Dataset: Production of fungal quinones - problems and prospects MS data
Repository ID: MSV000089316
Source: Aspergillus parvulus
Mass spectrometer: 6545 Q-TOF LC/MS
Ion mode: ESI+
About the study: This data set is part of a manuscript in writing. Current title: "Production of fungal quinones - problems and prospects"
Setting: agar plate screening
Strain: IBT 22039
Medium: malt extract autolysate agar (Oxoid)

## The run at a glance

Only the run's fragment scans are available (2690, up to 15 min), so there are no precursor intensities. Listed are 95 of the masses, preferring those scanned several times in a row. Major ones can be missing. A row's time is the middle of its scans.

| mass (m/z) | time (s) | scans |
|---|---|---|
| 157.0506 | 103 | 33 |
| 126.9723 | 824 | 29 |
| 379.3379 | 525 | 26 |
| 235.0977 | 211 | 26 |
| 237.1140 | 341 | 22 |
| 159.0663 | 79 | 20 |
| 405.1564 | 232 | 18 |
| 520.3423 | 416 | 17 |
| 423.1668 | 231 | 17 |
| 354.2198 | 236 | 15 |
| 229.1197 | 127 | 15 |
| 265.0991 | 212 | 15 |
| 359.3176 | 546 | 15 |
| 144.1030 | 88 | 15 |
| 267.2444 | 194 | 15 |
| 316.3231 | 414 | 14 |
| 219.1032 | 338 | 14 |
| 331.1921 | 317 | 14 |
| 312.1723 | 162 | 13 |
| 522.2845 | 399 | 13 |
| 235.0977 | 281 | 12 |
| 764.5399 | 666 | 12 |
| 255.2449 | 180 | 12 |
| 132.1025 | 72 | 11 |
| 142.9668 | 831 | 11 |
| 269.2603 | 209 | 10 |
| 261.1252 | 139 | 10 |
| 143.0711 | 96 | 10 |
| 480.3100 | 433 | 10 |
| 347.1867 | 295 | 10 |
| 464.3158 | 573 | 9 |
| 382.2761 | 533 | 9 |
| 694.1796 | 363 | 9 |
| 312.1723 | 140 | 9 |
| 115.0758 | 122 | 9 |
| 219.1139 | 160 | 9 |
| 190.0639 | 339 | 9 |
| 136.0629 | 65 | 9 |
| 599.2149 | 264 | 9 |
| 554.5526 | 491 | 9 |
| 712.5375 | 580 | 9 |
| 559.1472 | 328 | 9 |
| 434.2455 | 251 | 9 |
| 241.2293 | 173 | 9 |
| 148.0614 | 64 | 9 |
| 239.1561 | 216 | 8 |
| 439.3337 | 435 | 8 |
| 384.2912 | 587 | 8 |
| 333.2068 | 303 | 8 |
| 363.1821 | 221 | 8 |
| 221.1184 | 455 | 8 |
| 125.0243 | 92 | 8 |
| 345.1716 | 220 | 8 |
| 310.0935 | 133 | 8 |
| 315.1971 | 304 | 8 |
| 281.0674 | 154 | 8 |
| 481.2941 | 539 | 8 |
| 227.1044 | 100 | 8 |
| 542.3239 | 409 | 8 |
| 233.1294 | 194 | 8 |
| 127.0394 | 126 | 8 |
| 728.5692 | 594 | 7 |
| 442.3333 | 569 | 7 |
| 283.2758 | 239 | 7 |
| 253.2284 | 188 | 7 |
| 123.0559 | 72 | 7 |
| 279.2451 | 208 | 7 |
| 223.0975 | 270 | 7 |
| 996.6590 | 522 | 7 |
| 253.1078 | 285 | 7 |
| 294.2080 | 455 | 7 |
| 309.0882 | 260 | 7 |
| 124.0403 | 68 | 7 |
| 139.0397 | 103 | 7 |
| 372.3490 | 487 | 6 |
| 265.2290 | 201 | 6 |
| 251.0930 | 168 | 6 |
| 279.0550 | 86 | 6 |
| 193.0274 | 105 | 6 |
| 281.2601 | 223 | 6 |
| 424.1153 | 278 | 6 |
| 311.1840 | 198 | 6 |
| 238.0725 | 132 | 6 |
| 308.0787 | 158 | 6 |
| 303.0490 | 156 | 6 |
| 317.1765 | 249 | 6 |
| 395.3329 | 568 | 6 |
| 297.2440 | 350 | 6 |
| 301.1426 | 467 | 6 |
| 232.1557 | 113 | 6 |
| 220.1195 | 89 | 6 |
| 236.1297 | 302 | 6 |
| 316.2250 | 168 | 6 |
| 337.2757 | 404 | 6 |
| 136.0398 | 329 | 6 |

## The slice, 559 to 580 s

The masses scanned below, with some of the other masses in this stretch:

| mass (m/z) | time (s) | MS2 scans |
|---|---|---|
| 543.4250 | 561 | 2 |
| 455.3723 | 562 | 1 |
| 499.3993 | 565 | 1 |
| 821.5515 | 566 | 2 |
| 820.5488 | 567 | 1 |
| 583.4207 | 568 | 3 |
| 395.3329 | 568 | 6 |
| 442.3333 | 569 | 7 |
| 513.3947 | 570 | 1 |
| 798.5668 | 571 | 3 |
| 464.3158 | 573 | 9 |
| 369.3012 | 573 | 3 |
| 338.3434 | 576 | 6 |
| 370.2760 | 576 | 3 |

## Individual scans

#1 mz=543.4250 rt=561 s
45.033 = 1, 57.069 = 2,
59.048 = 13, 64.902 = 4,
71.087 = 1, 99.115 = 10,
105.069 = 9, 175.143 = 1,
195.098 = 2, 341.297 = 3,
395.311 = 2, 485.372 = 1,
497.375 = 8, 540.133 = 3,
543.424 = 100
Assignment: Mass differences fit C2H6O to 497.375. Fragments with one fitting formula: 105.069 C8H9+, 99.115 C7H15+, 59.048 C3H7O+, 57.069 C4H9+, 45.033 C2H5O+. No formula scored well. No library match.

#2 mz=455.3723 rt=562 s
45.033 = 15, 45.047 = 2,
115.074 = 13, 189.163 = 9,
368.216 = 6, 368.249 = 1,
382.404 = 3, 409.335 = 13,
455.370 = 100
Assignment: Best ion formula, uncertain: C25H52NaO5+. Another ion of the same compound would help confirm this.
Peak assignments: 455.370 C25H52NaO5+ (precursor) | 189.163 C14H21+ | 115.074 C6H11O2+ | 45.033 C2H5O+

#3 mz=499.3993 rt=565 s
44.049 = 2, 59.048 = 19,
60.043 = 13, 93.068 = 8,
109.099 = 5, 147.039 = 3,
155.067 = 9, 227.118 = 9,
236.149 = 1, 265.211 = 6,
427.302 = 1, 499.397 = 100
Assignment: Fragments with one fitting formula: 60.043 C2H6NO+, 59.048 C3H7O+, 44.049 C2H6N+. No formula scored well. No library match.

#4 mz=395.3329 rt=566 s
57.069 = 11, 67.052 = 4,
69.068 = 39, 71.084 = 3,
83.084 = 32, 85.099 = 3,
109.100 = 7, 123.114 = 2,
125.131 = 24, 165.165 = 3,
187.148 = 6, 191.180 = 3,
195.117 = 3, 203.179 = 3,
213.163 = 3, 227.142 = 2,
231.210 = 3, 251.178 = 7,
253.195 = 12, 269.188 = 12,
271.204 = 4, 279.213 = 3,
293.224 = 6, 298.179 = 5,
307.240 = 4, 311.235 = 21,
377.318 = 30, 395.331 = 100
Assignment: Composition C28H43O+; not identified further. Likely class: Steroids and steroid derivatives.
Peak assignments: 395.331 C28H43O+ (precursor) | 377.318 C28H41+ (H2O lost) | 311.235 C22H31O+ (C6H12 lost) | 307.240 C23H31+ (C5H12O lost) | 293.224 C22H29+ | 271.204 C19H27O+ | 269.188 C19H25O+ | 253.195 C19H25+ | 251.178 C19H23+ | 231.210 C17H27+ | 227.142 C16H19O+ | 213.163 C16H21+ | 203.179 C15H23+ | 187.148 C14H19+ | 125.131 C9H17+ | 109.100 C8H13+ | 83.084 C6H11+ | 71.084 C5H11+ | 69.068 C5H9+ | 57.069 C4H9+
Possible structures (probability): 27% CC(C)C(C)C=CC(C)C1CC=C2C3=C(CCC21C)C1(C)CCC(O)CC1=CC3 as [M+H]+ | 5% Cerevisterol, CC(C)C(C)C=CC(C)C1CCC2C3=CC(O)C4(O)CC(O)CCC4(C)C3CCC21C as [M+H-2H2O]+ | 4% Ergosta-4,6,8,22E-tetraen-11beta-OL, CC(C)C(C)C=CC(C)C1CCC2C3=C(C(O)CC21C)C1(C)CCCC=C1C=C3 as [M+H]+ | 3% 5,6-Epoxyergosterol, CC(C)C(C)C=CC(C)C1CCC2C3=CC4OC45CC(O)CCC5(C)C3CCC21C as [M+H-H2O]+ | 61% not listed

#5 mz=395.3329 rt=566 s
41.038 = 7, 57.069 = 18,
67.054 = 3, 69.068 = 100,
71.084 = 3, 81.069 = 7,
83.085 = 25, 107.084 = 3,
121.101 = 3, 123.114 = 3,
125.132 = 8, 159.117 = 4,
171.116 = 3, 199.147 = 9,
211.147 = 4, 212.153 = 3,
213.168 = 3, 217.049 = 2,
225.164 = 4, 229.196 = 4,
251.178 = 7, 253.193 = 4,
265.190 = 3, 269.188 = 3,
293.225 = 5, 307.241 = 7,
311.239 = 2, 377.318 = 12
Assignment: C28H43O+; most likely C28H42O as [M+H]+. No structure assigned. Likely class: Steroids and steroid derivatives.
Peak assignments: 377.318 C28H41+ (H2O lost) | 307.241 C23H31+ (C5H12O lost) | 293.225 C22H29+ | 251.178 C19H23+ | 211.147 C16H19+ | 199.147 C15H19+ | 125.132 C9H17+ | 83.085 C6H11+ | 81.069 C6H9+ | 69.068 C5H9+ | 57.069 C4H9+ | 41.038 C3H5+
Possible structures (probability): 34% CC(C)C(C)C=CC(C)C1CC=C2C3=C(CCC21C)C1(C)CCC(O)CC1=CC3 as [M+H]+ | 14% Cerevisterol, CC(C)C(C)C=CC(C)C1CCC2C3=CC(O)C4(O)CC(O)CCC4(C)C3CCC21C as [M+H-2H2O]+ | 52% not listed

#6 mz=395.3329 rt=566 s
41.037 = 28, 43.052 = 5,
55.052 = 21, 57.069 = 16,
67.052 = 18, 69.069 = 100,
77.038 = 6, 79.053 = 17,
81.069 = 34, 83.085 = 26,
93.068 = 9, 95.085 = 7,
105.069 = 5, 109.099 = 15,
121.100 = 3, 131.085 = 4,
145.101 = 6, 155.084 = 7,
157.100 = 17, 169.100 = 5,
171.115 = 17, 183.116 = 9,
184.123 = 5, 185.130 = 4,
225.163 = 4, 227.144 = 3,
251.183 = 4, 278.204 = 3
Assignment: C28H43O+; most likely C28H42O as [M+H]+. No structure assigned.
Peak assignments: 183.116 C14H15+ | 171.115 C13H15+ | 169.100 C13H13+ | 157.100 C12H13+ | 155.084 C12H11+ | 145.101 C11H13+ | 105.069 C8H9+ | 95.085 C7H11+ | 93.068 C7H9+ | 83.085 C6H11+ | 81.069 C6H9+ | 77.038 C6H5+ | 69.069 C5H9+ | 57.069 C4H9+ | 41.037 C3H5+

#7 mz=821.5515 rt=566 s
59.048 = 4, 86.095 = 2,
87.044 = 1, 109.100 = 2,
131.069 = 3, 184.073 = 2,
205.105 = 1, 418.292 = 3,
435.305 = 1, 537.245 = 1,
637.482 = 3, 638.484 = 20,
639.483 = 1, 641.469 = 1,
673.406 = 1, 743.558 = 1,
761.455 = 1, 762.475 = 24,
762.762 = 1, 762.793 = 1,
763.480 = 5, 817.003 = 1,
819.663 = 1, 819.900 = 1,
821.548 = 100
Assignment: Fragments with one fitting formula: 109.100 C8H13+, 87.044 C4H7O2+, 86.095 C5H12N+, 59.048 C3H7O+. No formula scored well. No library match.

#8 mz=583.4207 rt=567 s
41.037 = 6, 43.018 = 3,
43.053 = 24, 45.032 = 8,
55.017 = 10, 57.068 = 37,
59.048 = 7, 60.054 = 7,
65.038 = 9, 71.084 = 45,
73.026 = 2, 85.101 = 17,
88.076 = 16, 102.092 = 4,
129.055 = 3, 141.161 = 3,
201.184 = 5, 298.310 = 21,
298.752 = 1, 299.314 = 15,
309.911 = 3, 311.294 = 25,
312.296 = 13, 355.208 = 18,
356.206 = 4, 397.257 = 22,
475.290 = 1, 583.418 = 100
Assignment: Fragments with one fitting formula: 88.076 C4H10NO+, 85.101 C6H13+, 71.084 C5H11+, 65.038 C5H5+, 59.048 C3H7O+, 57.068 C4H9+, 55.017 C3H3O+, 45.032 C2H5O+, 43.053 C3H7+, 43.018 C2H3O+. No formula scored well. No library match.

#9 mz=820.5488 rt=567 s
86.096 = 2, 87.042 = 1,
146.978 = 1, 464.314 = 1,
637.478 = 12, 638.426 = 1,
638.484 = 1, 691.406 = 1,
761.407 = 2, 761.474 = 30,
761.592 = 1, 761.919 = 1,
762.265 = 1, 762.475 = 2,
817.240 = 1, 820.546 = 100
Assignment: Best ion formula, uncertain: C44H80NNaO9P+. Another ion of the same compound would help confirm this.

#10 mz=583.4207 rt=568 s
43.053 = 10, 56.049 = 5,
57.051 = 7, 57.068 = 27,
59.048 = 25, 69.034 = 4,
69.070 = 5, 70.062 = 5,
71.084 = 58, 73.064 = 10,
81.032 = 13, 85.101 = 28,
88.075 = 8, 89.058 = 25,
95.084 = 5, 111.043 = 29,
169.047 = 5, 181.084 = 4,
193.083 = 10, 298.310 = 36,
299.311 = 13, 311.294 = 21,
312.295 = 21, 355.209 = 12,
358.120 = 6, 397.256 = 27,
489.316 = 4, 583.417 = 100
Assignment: Fragments with one fitting formula: 88.075 C4H10NO+, 85.101 C6H13+, 71.084 C5H11+, 69.070 C5H9+, 69.034 C4H5O+, 59.048 C3H7O+, 56.049 C3H6N+, 43.053 C3H7+. No formula scored well. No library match.

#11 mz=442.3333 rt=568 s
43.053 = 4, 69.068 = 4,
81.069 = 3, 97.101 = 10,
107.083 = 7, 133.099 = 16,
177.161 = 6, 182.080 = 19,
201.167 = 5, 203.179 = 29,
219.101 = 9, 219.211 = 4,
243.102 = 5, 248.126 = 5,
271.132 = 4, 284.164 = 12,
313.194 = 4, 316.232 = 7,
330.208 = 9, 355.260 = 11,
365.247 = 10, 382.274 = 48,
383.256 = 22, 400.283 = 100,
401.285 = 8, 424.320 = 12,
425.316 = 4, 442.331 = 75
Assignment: Best ion formula, uncertain: C28H44NO3+.
Peak assignments: 442.331 C28H44NO3+ (precursor) | 424.320 C28H42NO2+ (H2O lost) | 400.283 C25H38NO3+ (C3H6 lost) | 383.256 C25H35O3+ (C3H9N lost) | 365.247 C25H33O2+ | 355.260 C24H35O2+ (C4H9NO lost) | 284.164 C18H22NO2+ | 248.126 C14H18NO3+ | 219.211 C16H27+ | 219.101 C13H15O3+ | 203.179 C15H23+ | 182.080 C9H12NO3+ | 177.161 C13H21+ | 133.099 C10H13+ | 97.101 C7H13+

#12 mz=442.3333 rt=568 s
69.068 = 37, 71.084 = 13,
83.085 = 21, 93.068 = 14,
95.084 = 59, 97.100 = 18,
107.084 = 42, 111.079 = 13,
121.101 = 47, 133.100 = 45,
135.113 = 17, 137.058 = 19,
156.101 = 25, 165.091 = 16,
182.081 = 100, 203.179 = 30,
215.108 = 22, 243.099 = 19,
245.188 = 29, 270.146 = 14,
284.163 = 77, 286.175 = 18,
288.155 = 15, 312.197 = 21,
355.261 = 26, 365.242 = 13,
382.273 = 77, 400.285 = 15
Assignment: Best ion formula, uncertain: C28H44NO3+. This scan alone may not settle the call.
Peak assignments: 382.273 C25H36NO2+ (C3H8O lost) | 355.261 C24H35O2+ (C4H9NO lost) | 284.163 C18H22NO2+ | 270.146 C17H20NO2+ | 245.188 C17H25O+ | 243.099 C15H15O3+ | 203.179 C15H23+ | 182.081 C9H12NO3+ | 165.091 C10H13O2+ | 156.101 C8H14NO2+ | 137.058 C8H9O2+ | 133.100 C10H13+ | 121.101 C9H13+ | 111.079 C7H11O+ | 97.100 C7H13+ | 83.085 C6H11+ | 71.084 C5H11+

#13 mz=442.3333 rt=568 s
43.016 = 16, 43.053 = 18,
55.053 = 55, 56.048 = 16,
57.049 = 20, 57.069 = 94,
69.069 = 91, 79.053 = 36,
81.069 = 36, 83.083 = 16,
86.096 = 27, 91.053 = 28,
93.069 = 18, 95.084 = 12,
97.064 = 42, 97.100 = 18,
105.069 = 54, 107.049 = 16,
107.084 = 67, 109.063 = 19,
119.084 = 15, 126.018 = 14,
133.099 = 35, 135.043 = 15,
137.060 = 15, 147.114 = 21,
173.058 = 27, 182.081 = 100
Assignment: Best ion formula, uncertain: C28H44NO3+. This scan alone may not settle the call.
Peak assignments: 182.081 C9H12NO3+ | 173.058 C11H9O2+ | 137.060 C8H9O2+ | 135.043 C8H7O2+ | 126.018 C5H4NO3+ | 119.084 C9H11+ | 109.063 C7H9O+ | 107.084 C8H11+ | 107.049 C7H7O+ | 105.069 C8H9+ | 97.100 C7H13+ | 97.064 C6H9O+ | 93.069 C7H9+ | 91.053 C7H7+ | 86.096 C5H12N+ | 81.069 C6H9+ | 79.053 C6H7+ | 69.069 C5H9+ | 57.069 C4H9+ | 56.048 C3H6N+ | 43.053 C3H7+ | 43.016 C2H3O+

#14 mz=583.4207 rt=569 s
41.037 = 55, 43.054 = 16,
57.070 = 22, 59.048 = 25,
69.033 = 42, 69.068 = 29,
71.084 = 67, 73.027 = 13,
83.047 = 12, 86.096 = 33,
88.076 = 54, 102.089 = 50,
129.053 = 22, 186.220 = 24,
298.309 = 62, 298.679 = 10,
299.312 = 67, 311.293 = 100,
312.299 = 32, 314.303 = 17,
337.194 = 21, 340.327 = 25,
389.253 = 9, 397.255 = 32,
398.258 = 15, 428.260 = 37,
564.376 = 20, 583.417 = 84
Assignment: Fragments with one fitting formula: 88.076 C4H10NO+, 86.096 C5H12N+, 73.027 C3H5O2+, 71.084 C5H11+, 69.068 C5H9+, 57.070 C4H9+, 43.054 C3H7+, 41.037 C3H5+. Possible markers: 86.096 (leucine or isoleucine immonium). No formula scored well. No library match.

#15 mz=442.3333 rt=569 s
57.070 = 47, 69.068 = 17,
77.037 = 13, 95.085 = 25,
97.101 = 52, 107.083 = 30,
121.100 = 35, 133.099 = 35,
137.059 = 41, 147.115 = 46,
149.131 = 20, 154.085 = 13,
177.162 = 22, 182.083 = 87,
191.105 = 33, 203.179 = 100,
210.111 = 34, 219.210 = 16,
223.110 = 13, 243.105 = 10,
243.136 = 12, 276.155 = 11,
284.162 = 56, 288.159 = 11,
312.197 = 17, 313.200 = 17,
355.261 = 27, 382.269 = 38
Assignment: Best ion formula, uncertain: C28H44NO3+. This scan alone may not settle the call.
Peak assignments: 355.261 C24H35O2+ (C4H9NO lost) | 313.200 C20H27NO2+• | 288.159 C17H22NO3+ | 284.162 C18H22NO2+ | 243.136 C16H19O2+ | 223.110 C16H15O+ | 219.210 C16H27+ | 210.111 C11H16NO3+ | 203.179 C15H23+ | 191.105 C12H15O2+ | 177.162 C13H21+ | 154.085 C8H12NO2+ | 149.131 C11H17+ | 147.115 C11H15+ | 137.059 C8H9O2+ | 121.100 C9H13+ | 97.101 C7H13+ | 95.085 C7H11+ | 77.037 C6H5+ | 57.070 C4H9+

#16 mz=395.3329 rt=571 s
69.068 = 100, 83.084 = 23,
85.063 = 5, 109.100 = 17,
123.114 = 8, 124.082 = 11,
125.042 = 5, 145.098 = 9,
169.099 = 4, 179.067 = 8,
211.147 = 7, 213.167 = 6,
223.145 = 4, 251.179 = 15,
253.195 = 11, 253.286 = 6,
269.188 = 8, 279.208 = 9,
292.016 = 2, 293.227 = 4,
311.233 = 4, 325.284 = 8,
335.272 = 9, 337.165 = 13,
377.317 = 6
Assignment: Best ion formula, uncertain: C28H43O+. This scan alone may not settle the call. Some main peaks are unassigned, so the spectrum may be mixed.

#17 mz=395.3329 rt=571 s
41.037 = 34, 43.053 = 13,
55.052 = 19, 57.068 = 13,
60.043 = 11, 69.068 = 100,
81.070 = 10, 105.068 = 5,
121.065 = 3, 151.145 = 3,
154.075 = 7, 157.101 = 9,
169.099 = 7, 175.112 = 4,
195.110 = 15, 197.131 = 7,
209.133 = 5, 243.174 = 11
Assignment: C28H43O+; most likely C28H42O as [M+H]+. No structure assigned. This scan alone may not settle the call.
Peak assignments: 243.174 C17H23O+ | 197.131 C15H17+ | 169.099 C13H13+ | 105.068 C8H9+ | 81.070 C6H9+ | 69.068 C5H9+
Possible structures for C28H42O [M+H]+ (probability): 27% dehydroergosterol, CC(C)C(C)C=CC(C)C1CCC2C3=CC=C4CC(O)CCC4(C)C3=CCC21C | 6% CC(=CCC(C)C)C(C)C1CCC2C3=CC(=O)C45CC4CCC5(C)C3CCC21C | 5% Ergosta-4,6,8,22E-tetraen-11beta-OL, CC(C)C(C)C=CC(C)C1CCC2C3=C(C(O)CC21C)C1(C)CCCC=C1C=C3 | 62% not listed

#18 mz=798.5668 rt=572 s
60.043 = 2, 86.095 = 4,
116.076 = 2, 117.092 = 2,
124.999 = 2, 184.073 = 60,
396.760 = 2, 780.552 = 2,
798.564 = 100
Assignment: Lipid PC 36:4;O (C44H80NO9P, [M+H]+); chains and positions are not fixed.
Peak assignments: 798.564 C44H81NO9P+ (precursor) | 184.073 C5H15NO4P+ | 86.095 C5H12N+

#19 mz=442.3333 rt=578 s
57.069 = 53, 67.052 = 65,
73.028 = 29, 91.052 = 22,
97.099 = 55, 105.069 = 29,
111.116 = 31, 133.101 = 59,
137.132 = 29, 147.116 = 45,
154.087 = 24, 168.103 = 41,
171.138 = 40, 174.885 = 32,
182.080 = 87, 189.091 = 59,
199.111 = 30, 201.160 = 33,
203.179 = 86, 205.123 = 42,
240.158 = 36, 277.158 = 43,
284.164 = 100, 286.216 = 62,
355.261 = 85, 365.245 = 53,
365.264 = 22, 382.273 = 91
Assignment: Best ion formula, uncertain: C28H44NO3+. This scan alone may not settle the call.
Peak assignments: 382.273 C25H36NO2+ (C3H8O lost) | 365.245 C25H33O2+ | 355.261 C24H35O2+ (C4H9NO lost) | 286.216 C19H28NO+ | 284.164 C18H22NO2+ | 240.158 C13H22NO3+ | 203.179 C15H23+ | 199.111 C14H15O+ | 182.080 C9H12NO3+ | 171.138 C10H19O2+ | 147.116 C11H15+ | 137.132 C10H17+ | 133.101 C10H13+ | 111.116 C8H15+ | 105.069 C8H9+ | 73.028 C3H5O2+ | 57.069 C4H9+

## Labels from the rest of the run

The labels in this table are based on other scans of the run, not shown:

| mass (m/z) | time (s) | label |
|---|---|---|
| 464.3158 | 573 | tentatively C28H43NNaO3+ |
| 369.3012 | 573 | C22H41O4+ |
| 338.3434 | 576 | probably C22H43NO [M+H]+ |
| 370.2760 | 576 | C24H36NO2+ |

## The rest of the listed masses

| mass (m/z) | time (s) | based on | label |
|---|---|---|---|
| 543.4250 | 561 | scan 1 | unknown |
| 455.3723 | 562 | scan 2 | tentatively C25H52NaO5+ |
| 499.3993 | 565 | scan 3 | unknown |
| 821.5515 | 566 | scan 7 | unknown |
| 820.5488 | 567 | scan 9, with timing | probably [M+Na]+ of the molecule that gives 798.5668 (PC 36:4;O) |
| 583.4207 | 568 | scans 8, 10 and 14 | unknown |
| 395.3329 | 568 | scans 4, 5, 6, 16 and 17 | probably C28H42O [M+H]+ |
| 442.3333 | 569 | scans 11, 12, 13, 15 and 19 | tentatively C28H44NO3+ |
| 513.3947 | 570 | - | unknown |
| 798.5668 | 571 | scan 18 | PC 36:4;O, C44H80NO9P [M+H]+ |

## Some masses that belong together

- At 571 s, 2 masses probably come from one molecule, PC 36:4;O (C44H80NO9P): 798.5668 [M+H]+ and 820.5488 [M+Na]+.